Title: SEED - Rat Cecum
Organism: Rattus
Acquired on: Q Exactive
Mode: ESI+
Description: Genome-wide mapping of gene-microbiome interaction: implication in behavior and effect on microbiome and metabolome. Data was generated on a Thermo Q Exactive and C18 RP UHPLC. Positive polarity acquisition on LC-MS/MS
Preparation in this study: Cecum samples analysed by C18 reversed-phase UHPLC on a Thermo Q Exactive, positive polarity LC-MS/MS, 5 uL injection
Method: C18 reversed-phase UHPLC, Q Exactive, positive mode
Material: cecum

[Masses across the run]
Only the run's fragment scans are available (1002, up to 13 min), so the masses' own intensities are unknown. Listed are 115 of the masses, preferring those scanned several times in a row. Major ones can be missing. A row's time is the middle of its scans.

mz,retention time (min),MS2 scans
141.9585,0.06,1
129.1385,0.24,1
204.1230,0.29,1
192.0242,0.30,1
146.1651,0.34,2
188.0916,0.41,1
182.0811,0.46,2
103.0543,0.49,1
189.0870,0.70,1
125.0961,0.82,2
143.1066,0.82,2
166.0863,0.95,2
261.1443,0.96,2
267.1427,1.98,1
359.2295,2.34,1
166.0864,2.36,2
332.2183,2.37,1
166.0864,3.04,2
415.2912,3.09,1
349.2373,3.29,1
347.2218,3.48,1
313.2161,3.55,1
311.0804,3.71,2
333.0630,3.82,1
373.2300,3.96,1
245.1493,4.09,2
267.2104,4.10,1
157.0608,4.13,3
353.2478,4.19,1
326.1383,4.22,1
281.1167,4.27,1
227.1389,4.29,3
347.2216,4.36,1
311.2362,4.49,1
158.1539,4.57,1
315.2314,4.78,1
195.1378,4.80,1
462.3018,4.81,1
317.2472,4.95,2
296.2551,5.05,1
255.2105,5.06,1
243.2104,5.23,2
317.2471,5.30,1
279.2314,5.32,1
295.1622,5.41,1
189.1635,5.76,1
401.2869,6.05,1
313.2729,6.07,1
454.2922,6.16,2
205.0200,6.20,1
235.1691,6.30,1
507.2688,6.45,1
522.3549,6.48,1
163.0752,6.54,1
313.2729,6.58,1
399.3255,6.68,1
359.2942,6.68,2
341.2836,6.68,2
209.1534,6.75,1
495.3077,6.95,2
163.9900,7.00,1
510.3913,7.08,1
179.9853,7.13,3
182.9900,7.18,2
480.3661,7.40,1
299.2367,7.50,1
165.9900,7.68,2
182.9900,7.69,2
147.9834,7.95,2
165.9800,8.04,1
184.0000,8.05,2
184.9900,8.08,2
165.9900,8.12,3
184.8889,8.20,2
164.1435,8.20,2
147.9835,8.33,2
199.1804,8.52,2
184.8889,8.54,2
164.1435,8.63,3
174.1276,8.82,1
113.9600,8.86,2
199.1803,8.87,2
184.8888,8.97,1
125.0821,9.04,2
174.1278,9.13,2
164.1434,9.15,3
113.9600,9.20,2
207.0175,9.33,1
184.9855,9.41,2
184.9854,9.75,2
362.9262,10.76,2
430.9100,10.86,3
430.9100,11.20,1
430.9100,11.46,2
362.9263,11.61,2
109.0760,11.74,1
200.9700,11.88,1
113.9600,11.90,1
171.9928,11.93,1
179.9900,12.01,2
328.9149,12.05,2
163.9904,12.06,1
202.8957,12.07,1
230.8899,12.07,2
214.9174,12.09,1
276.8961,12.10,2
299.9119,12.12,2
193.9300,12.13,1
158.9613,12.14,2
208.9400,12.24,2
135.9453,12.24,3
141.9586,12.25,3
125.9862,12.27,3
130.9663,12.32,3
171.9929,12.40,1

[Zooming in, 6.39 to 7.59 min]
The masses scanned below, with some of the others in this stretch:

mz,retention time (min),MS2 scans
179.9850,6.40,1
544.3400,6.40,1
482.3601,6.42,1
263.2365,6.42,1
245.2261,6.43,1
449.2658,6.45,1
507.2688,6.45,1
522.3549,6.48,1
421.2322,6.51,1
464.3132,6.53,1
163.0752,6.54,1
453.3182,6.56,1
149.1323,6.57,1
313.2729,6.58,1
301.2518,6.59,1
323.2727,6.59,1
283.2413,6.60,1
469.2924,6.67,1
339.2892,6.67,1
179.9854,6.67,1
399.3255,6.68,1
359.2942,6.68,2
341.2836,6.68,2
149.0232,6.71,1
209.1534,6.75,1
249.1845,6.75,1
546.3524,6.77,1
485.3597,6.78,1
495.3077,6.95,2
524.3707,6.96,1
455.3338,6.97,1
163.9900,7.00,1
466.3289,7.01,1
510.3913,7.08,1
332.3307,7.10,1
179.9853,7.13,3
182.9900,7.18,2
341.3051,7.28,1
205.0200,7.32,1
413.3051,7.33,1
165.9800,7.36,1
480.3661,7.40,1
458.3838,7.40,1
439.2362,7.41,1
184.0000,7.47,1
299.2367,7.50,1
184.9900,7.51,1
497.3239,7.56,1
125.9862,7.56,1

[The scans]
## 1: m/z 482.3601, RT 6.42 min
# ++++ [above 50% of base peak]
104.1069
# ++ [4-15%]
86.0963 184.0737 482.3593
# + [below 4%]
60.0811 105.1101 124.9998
C24H52NO6P, seen as [M+H]+: LPC O-16:0.
Annotated peaks:
- 482.3593 C24H53NO6P+ (precursor)
- 184.0737 C5H15NO4P+
- 124.9998 C2H6O4P+
- 104.1069 C5H14NO+
- 86.0963 C5H12N+
- 60.0811 C3H10N+

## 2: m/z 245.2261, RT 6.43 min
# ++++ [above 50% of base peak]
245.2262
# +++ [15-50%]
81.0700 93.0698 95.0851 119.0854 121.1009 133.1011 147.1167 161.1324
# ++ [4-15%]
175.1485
Composition C18H29+; not identified further. Confidence 1.00.
Annotated peaks:
- 245.2262 C18H29+ (precursor)
- 175.1485 C13H19+ (loss of C5H10)
- 161.1324 C12H17+ (loss of C6H12)
- 147.1167 C11H15+ (loss of C7H14)
- 133.1011 C10H13+
- 121.1009 C9H13+
- 119.0854 C9H11+
- 95.0851 C7H11+
- 93.0698 C7H9+
- 81.0700 C6H9+

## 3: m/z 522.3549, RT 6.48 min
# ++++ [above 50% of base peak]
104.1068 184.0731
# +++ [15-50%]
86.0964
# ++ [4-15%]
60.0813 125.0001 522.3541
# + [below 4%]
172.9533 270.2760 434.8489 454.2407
lysophosphatidylcholine; LPC 18:1; C26H52NO7P; [M+H]+.
Annotated peaks:
- 522.3541 C26H53NO7P+ (precursor)
- 184.0731 C5H15NO4P+
- 125.0001 C2H6O4P+
- 104.1068 C5H14NO+
- 86.0964 C5H12N+
- 60.0813 C3H10N+

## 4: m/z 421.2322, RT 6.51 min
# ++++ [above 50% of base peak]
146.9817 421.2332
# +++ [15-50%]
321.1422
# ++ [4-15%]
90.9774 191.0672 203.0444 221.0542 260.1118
Likely formula C18H39O7P ([M+Na]+, ion C18H39NaO7P+). Confidence 0.99. Class: Organic phosphoric acids and derivatives.
Candidates for C18H39O7P [M+Na]+, with the chance of each:
- Tri(butoxyethyl)phosphate, CCCCOCCOP(=O)(OCCOCCCC)OCCOCCCC 17%
- none of these 83%
Annotated peaks:
- 421.2332 C18H39NaO7P+ (precursor)
- 221.0542 C6H15NaO5P+
- 203.0444 C6H13NaO4P+
- 146.9817 C2H5NaO4P+

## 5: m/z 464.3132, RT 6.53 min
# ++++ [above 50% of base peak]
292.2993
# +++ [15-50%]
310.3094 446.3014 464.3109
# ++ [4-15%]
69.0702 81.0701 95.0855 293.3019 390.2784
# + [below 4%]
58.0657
Likely formula C23H46NO6P ([M+H]+, ion C23H47NO6P+). Confidence 0.96.
Candidates for C23H46NO6P [M+H]+, with the chance of each:
- CCCCCC=CCC=CCCCCCCCCNCCOP(=O)(O)OCC(O)CO (in silico) 13%
- none of these 87%
Annotated peaks:
- 464.3109 C23H47NO6P+ (precursor)
- 446.3014 C23H45NO5P+ (loss of H2O)
- 310.3094 C20H40NO+
- 292.2993 C20H38N+
- 95.0855 C7H11+
- 81.0701 C6H9+
- 69.0702 C5H9+

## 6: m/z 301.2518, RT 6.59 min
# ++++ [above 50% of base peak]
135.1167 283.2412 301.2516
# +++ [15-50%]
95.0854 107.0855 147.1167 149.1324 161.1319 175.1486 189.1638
Composition C21H33O+; not identified further. Confidence 1.00. Class: Steroids and steroid derivatives.
Annotated peaks:
- 301.2516 C21H33O+ (precursor)
- 283.2412 C21H31+ (loss of H2O)
- 189.1638 C14H21+
- 175.1486 C13H19+
- 161.1319 C12H17+
- 149.1324 C11H17+
- 147.1167 C11H15+
- 135.1167 C10H15+
- 107.0855 C8H11+
- 95.0854 C7H11+

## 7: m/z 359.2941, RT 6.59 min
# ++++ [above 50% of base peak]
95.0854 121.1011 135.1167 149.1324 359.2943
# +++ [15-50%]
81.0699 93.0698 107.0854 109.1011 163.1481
[M+H-H2O]+ of Lithocholic acid (C24H40O3); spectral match. CC(CCC(=O)O)C1CCC2C3CCC4CC(O)CCC4(C)C3CCC12C.
Annotated peaks:
- 359.2943 C24H39O2+ (precursor)
- 163.1481 C12H19+
- 149.1324 C11H17+
- 135.1167 C10H15+
- 121.1011 C9H13+
- 109.1011 C8H13+
- 107.0854 C8H11+
- 95.0854 C7H11+
- 93.0698 C7H9+
- 81.0699 C6H9+

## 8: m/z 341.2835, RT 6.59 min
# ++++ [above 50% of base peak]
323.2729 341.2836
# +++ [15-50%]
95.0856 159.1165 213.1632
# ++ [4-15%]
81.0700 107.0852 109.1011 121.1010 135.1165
Elutes with scan 7, and together they fit one molecule, C24H40O3, as [M+H-H2O]+ there and [M+H-2H2O]+ here. So this ion is probably C24H37O+.
Candidates, with the chance of each:
- CC(CCC=O)C1CCC2C3CCC4CC(O)CCC4(C)C3=CCC12C as [M+H-H2O]+ 4%
- CC(=O)CCCC1CCC2C3CC=C4CC(O)CCC4(C)C3CCC12C as [M+H-H2O]+ 3%
- Lithocholic acid, CC(CCC(=O)O)C1CCC2C3CCC4CC(O)CCC4(C)C3CCC12C as [M+H-2H2O]+ 3%
- none of these 90%
Annotated peaks:
- 341.2836 C24H37O+ (precursor)
- 323.2729 C24H35+ (loss of H2O)
- 213.1632 C16H21+
- 159.1165 C12H15+
- 135.1165 C10H15+
- 121.1010 C9H13+
- 109.1011 C8H13+
- 107.0852 C8H11+
- 95.0856 C7H11+
- 81.0700 C6H9+

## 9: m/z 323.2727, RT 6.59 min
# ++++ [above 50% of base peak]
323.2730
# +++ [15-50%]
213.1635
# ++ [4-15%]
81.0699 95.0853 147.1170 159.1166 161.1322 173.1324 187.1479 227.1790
Composition C24H35+; not identified further. Confidence 0.94.
Annotated peaks:
- 323.2730 C24H35+ (precursor)
- 227.1790 C17H23+ (loss of C7H12)
- 213.1635 C16H21+
- 187.1479 C14H19+
- 173.1324 C13H17+
- 161.1322 C12H17+
- 159.1166 C12H15+
- 147.1170 C11H15+
- 95.0853 C7H11+
- 81.0699 C6H9+

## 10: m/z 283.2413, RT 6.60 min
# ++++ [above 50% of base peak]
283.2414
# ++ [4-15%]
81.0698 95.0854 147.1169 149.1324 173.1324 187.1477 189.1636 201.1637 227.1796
Composition C21H31+; not identified further. Confidence 0.95.
Candidates for C21H34O2 [M+H-2H2O]+, with the chance of each:
- C=CC1CCC2C3C(O)CC4CC(O)CCC4(C)C3CCC12C 16%
- C=CC1CCC2C3CCC4CC(O)CCC4(C)C3CC(O)C12C 9%
- none of these 75%
Annotated peaks:
- 283.2414 C21H31+ (precursor)
- 227.1796 C17H23+ (loss of C4H8)
- 201.1637 C15H21+ (loss of C6H10)
- 189.1636 C14H21+ (loss of C7H10)
- 187.1477 C14H19+ (loss of C7H12)
- 173.1324 C13H17+
- 149.1324 C11H17+
- 147.1169 C11H15+
- 95.0854 C7H11+
- 81.0698 C6H9+

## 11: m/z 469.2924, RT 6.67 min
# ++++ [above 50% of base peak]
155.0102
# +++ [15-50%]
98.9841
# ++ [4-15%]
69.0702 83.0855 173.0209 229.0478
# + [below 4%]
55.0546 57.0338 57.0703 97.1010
[M+H]+ of LPG O-16:1, C22H45O8P. Confidence 0.92.
Annotated peaks:
- 229.0478 C6H14O7P+
- 173.0209 C3H10O6P+
- 155.0102 C3H8O5P+
- 98.9841 H4O4P+
- 83.0855 C6H11+
- 69.0702 C5H9+

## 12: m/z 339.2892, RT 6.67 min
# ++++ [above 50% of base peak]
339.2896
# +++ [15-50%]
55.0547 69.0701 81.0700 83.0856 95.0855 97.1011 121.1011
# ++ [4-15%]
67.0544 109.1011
Composition C21H39O3+; not identified further. Confidence 1.00.
Annotated peaks:
- 339.2896 C21H39O3+ (precursor)
- 121.1011 C9H13+
- 109.1011 C8H13+
- 97.1011 C7H13+
- 95.0855 C7H11+
- 83.0856 C6H11+
- 81.0700 C6H9+
- 69.0701 C5H9+
- 67.0544 C5H7+
- 55.0547 C4H7+

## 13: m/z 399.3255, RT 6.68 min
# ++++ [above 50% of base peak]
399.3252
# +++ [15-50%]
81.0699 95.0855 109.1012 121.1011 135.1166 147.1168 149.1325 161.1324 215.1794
Likely formula C27H46O4 ([M+H-2H2O]+, ion C27H43O2+). Confidence 0.73. Class: Steroids and steroid derivatives.
Candidates, with the chance of each:
- 3beta,7beta-Dihydroxy-5beta-cholestan-26-oic acid, CC(CCCC(C)C1CCC2C3C(O)CC4CC(O)CCC4(C)C3CCC12C)C(=O)O as [M+H-2H2O]+ 21%
- 3-hydroxy-5-cholestenoic acid, CC(CCCC(C)C1CCC2C3CC=C4CC(O)CCC4(C)C3CCC12C)C(=O)O as [M+H-H2O]+ 20%
- none of these 59%
Annotated peaks:
- 399.3252 C27H43O2+ (precursor)
- 215.1794 C16H23+
- 161.1324 C12H17+
- 149.1325 C11H17+
- 147.1168 C11H15+
- 135.1166 C10H15+
- 121.1011 C9H13+
- 109.1012 C8H13+
- 95.0855 C7H11+
- 81.0699 C6H9+

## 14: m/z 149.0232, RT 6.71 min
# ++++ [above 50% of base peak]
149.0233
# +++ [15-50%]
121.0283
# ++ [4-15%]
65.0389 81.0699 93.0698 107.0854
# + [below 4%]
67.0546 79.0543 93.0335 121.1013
Composition C8H5O3+; not identified further. Confidence 1.00.
Annotated peaks:
- 149.0233 C8H5O3+ (precursor)
- 121.0283 C7H5O2+ (loss of CO)
- 93.0335 C6H5O+ (loss of C2O2)
- 65.0389 C5H5+ (loss of C3O3)

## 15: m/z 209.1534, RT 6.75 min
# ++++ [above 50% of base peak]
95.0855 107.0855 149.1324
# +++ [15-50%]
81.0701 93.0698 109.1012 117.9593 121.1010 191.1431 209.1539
Composition C13H21O2+; not identified further. Confidence 1.00.
Annotated peaks:
- 209.1539 C13H21O2+ (precursor)
- 191.1431 C13H19O+ (loss of H2O)
- 149.1324 C11H17+ (loss of C2H4O2)
- 121.1010 C9H13+ (loss of C4H8O2)
- 109.1012 C8H13+
- 107.0855 C8H11+
- 95.0855 C7H11+
- 93.0698 C7H9+
- 81.0701 C6H9+

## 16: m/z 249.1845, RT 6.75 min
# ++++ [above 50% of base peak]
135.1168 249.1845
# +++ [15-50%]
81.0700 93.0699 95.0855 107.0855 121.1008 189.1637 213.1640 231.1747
Composition C16H25O2+; not identified further. Confidence 1.00.
Annotated peaks:
- 249.1845 C16H25O2+ (precursor)
- 231.1747 C16H23O+ (loss of H2O)
- 213.1640 C16H21+ (loss of 2 H2O)
- 189.1637 C14H21+ (loss of C2H4O2)
- 135.1168 C10H15+
- 121.1008 C9H13+
- 107.0855 C8H11+
- 95.0855 C7H11+
- 93.0699 C7H9+
- 81.0700 C6H9+

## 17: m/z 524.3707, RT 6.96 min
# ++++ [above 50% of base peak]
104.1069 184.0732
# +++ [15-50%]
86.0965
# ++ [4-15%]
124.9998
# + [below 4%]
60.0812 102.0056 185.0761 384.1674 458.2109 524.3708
Level 3: LPC 18:0 | C26H54NO7P | [M+H]+.
Annotated peaks:
- 524.3708 C26H55NO7P+ (precursor)
- 184.0732 C5H15NO4P+
- 124.9998 C2H6O4P+
- 104.1069 C5H14NO+
- 86.0965 C5H12N+

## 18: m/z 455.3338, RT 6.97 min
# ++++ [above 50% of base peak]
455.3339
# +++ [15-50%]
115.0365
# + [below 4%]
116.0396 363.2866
Likely formula C24H48O6 ([M+Na]+, ion C24H48NaO6+). Confidence 1.00.
Annotated peaks:
- 455.3339 C24H48NaO6+ (precursor)
- 363.2866 C21H40NaO3+ (loss of C3H8O3)
- 115.0365 C3H8NaO3+

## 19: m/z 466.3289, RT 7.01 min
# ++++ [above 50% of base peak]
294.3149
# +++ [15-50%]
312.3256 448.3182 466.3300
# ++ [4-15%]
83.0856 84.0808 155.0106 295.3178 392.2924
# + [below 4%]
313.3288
Likely formula C23H48NO6P ([M+H]+, ion C23H49NO6P+). Confidence 0.97. Class: Glycerophospholipids.
Candidates for C23H48NO6P [M+H]+, with the chance of each:
- CCCCCCCCC=CCCCCCCCCNCCOP(=O)(O)OCC(O)CO (in silico) 9%
- none of these 91%
Annotated peaks:
- 466.3300 C23H49NO6P+ (precursor)
- 448.3182 C23H47NO5P+ (loss of H2O)
- 392.2924 C20H43NO4P+ (loss of C3H6O2)
- 312.3256 C20H42NO+
- 294.3149 C20H40N+
- 155.0106 C3H8O5P+
- 84.0808 C5H10N+
- 83.0856 C6H11+

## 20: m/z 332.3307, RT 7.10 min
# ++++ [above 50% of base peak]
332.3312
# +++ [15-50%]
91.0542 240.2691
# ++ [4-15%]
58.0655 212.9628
Benzyl-dimethyl-tetradecylammonium, CCCCCCCCCCCCCC[N+](C)(C)Cc1ccccc1 or a close isomer (C23H42N, [M]+). Confidence 0.96.
Annotated peaks:
- 332.3312 C23H42N+ (precursor)
- 240.2691 C16H34N+ (loss of C7H8)
- 91.0542 C7H7+
- 58.0655 C3H8N+

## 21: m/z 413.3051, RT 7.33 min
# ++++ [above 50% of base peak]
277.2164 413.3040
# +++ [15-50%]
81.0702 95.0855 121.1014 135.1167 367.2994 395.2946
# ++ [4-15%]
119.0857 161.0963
Composition C27H41O3+; not identified further. Confidence 1.00. Class: Steroids and steroid derivatives.
Annotated peaks:
- 413.3040 C27H41O3+ (precursor)
- 395.2946 C27H39O2+ (loss of H2O)
- 367.2994 C26H39O+ (loss of CH2O2)
- 277.2164 C18H29O2+
- 161.0963 C11H13O+
- 135.1167 C10H15+
- 121.1014 C9H13+
- 119.0857 C9H11+
- 95.0855 C7H11+
- 81.0702 C6H9+

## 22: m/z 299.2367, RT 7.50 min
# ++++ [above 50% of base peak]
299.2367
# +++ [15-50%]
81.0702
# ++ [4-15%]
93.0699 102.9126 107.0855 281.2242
Composition C21H31O+; not identified further. Confidence 0.99. Class: Steroids and steroid derivatives.
Annotated peaks:
- 299.2367 C21H31O+ (precursor)
- 107.0855 C8H11+
- 93.0699 C7H9+
- 81.0702 C6H9+

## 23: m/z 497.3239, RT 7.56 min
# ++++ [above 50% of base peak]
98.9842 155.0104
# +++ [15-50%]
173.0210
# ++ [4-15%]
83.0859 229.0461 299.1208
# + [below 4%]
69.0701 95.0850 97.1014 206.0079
[M+H]+ of LPG O-18:1, C24H49O8P. Confidence 0.94.
Annotated peaks:
- 229.0461 C6H14O7P+
- 173.0210 C3H10O6P+
- 155.0104 C3H8O5P+
- 98.9842 H4O4P+
- 83.0859 C6H11+

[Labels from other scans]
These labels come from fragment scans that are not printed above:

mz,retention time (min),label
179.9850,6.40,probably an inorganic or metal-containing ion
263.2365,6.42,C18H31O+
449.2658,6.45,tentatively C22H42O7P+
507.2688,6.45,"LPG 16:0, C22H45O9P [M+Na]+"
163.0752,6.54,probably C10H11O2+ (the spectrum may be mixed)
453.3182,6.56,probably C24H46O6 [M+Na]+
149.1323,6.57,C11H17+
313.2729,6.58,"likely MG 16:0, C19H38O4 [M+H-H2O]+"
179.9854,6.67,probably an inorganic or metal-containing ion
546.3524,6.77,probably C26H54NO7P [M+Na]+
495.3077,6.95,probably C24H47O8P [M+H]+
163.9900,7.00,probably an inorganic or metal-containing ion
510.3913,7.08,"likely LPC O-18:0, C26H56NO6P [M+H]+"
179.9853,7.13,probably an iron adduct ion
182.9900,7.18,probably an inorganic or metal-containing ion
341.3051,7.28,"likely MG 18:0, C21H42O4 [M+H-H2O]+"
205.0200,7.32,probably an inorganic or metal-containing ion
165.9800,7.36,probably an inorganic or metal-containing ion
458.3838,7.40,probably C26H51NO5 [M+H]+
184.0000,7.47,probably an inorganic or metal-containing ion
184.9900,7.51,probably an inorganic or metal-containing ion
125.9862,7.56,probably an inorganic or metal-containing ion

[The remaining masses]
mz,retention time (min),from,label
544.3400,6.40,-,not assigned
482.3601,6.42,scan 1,"putatively LPC O-16:0, C24H52NO6P [M+H]+"
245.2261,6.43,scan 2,C18H29+
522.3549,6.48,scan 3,"LPC 18:1, C26H52NO7P [M+H]+"
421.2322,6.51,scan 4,probably C18H39O7P [M+Na]+
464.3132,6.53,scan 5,probably C23H46NO6P [M+H]+
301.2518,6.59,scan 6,C21H33O+
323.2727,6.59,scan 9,C24H35+
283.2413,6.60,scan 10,C21H31+
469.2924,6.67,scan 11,"LPG O-16:1, C22H45O8P [M+H]+"
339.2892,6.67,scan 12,C21H39O3+
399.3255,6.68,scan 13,probably C27H46O4 [M+H-2H2O]+
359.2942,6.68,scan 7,"putatively Lithocholic acid, C24H40O3 [M+H-H2O]+"
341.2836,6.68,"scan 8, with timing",probably [M+H-2H2O]+ of the molecule that gives 359.2942 (putatively Lithocholic acid)
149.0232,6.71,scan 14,C8H5O3+
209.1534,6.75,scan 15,C13H21O2+
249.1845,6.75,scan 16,C16H25O2+
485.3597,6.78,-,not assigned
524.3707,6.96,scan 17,"LPC 18:0, C26H54NO7P [M+H]+"
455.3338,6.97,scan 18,probably C24H48O6 [M+Na]+
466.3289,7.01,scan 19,probably C23H48NO6P [M+H]+
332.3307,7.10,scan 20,"Benzyl-dimethyl-tetradecylammonium or an isomer, C23H42N [M]+, usually a lab contaminant"
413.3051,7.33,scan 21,C27H41O3+
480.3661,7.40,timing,probably [M+Na]+ of the molecule that gives 458.3838 (C26H51NO5)
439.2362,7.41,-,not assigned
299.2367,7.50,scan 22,C21H31O+
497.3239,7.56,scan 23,"LPG O-18:1, C24H49O8P [M+H]+"

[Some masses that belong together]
- At 6.68 min, 2 masses probably come from one molecule, putatively Lithocholic acid (C24H40O3): 359.2942 [M+H-H2O]+ and 341.2836 [M+H-2H2O]+.
- At 7.40 min, 2 masses probably come from one molecule, C26H51NO5: 458.3838 [M+H]+ and 480.3661 [M+Na]+.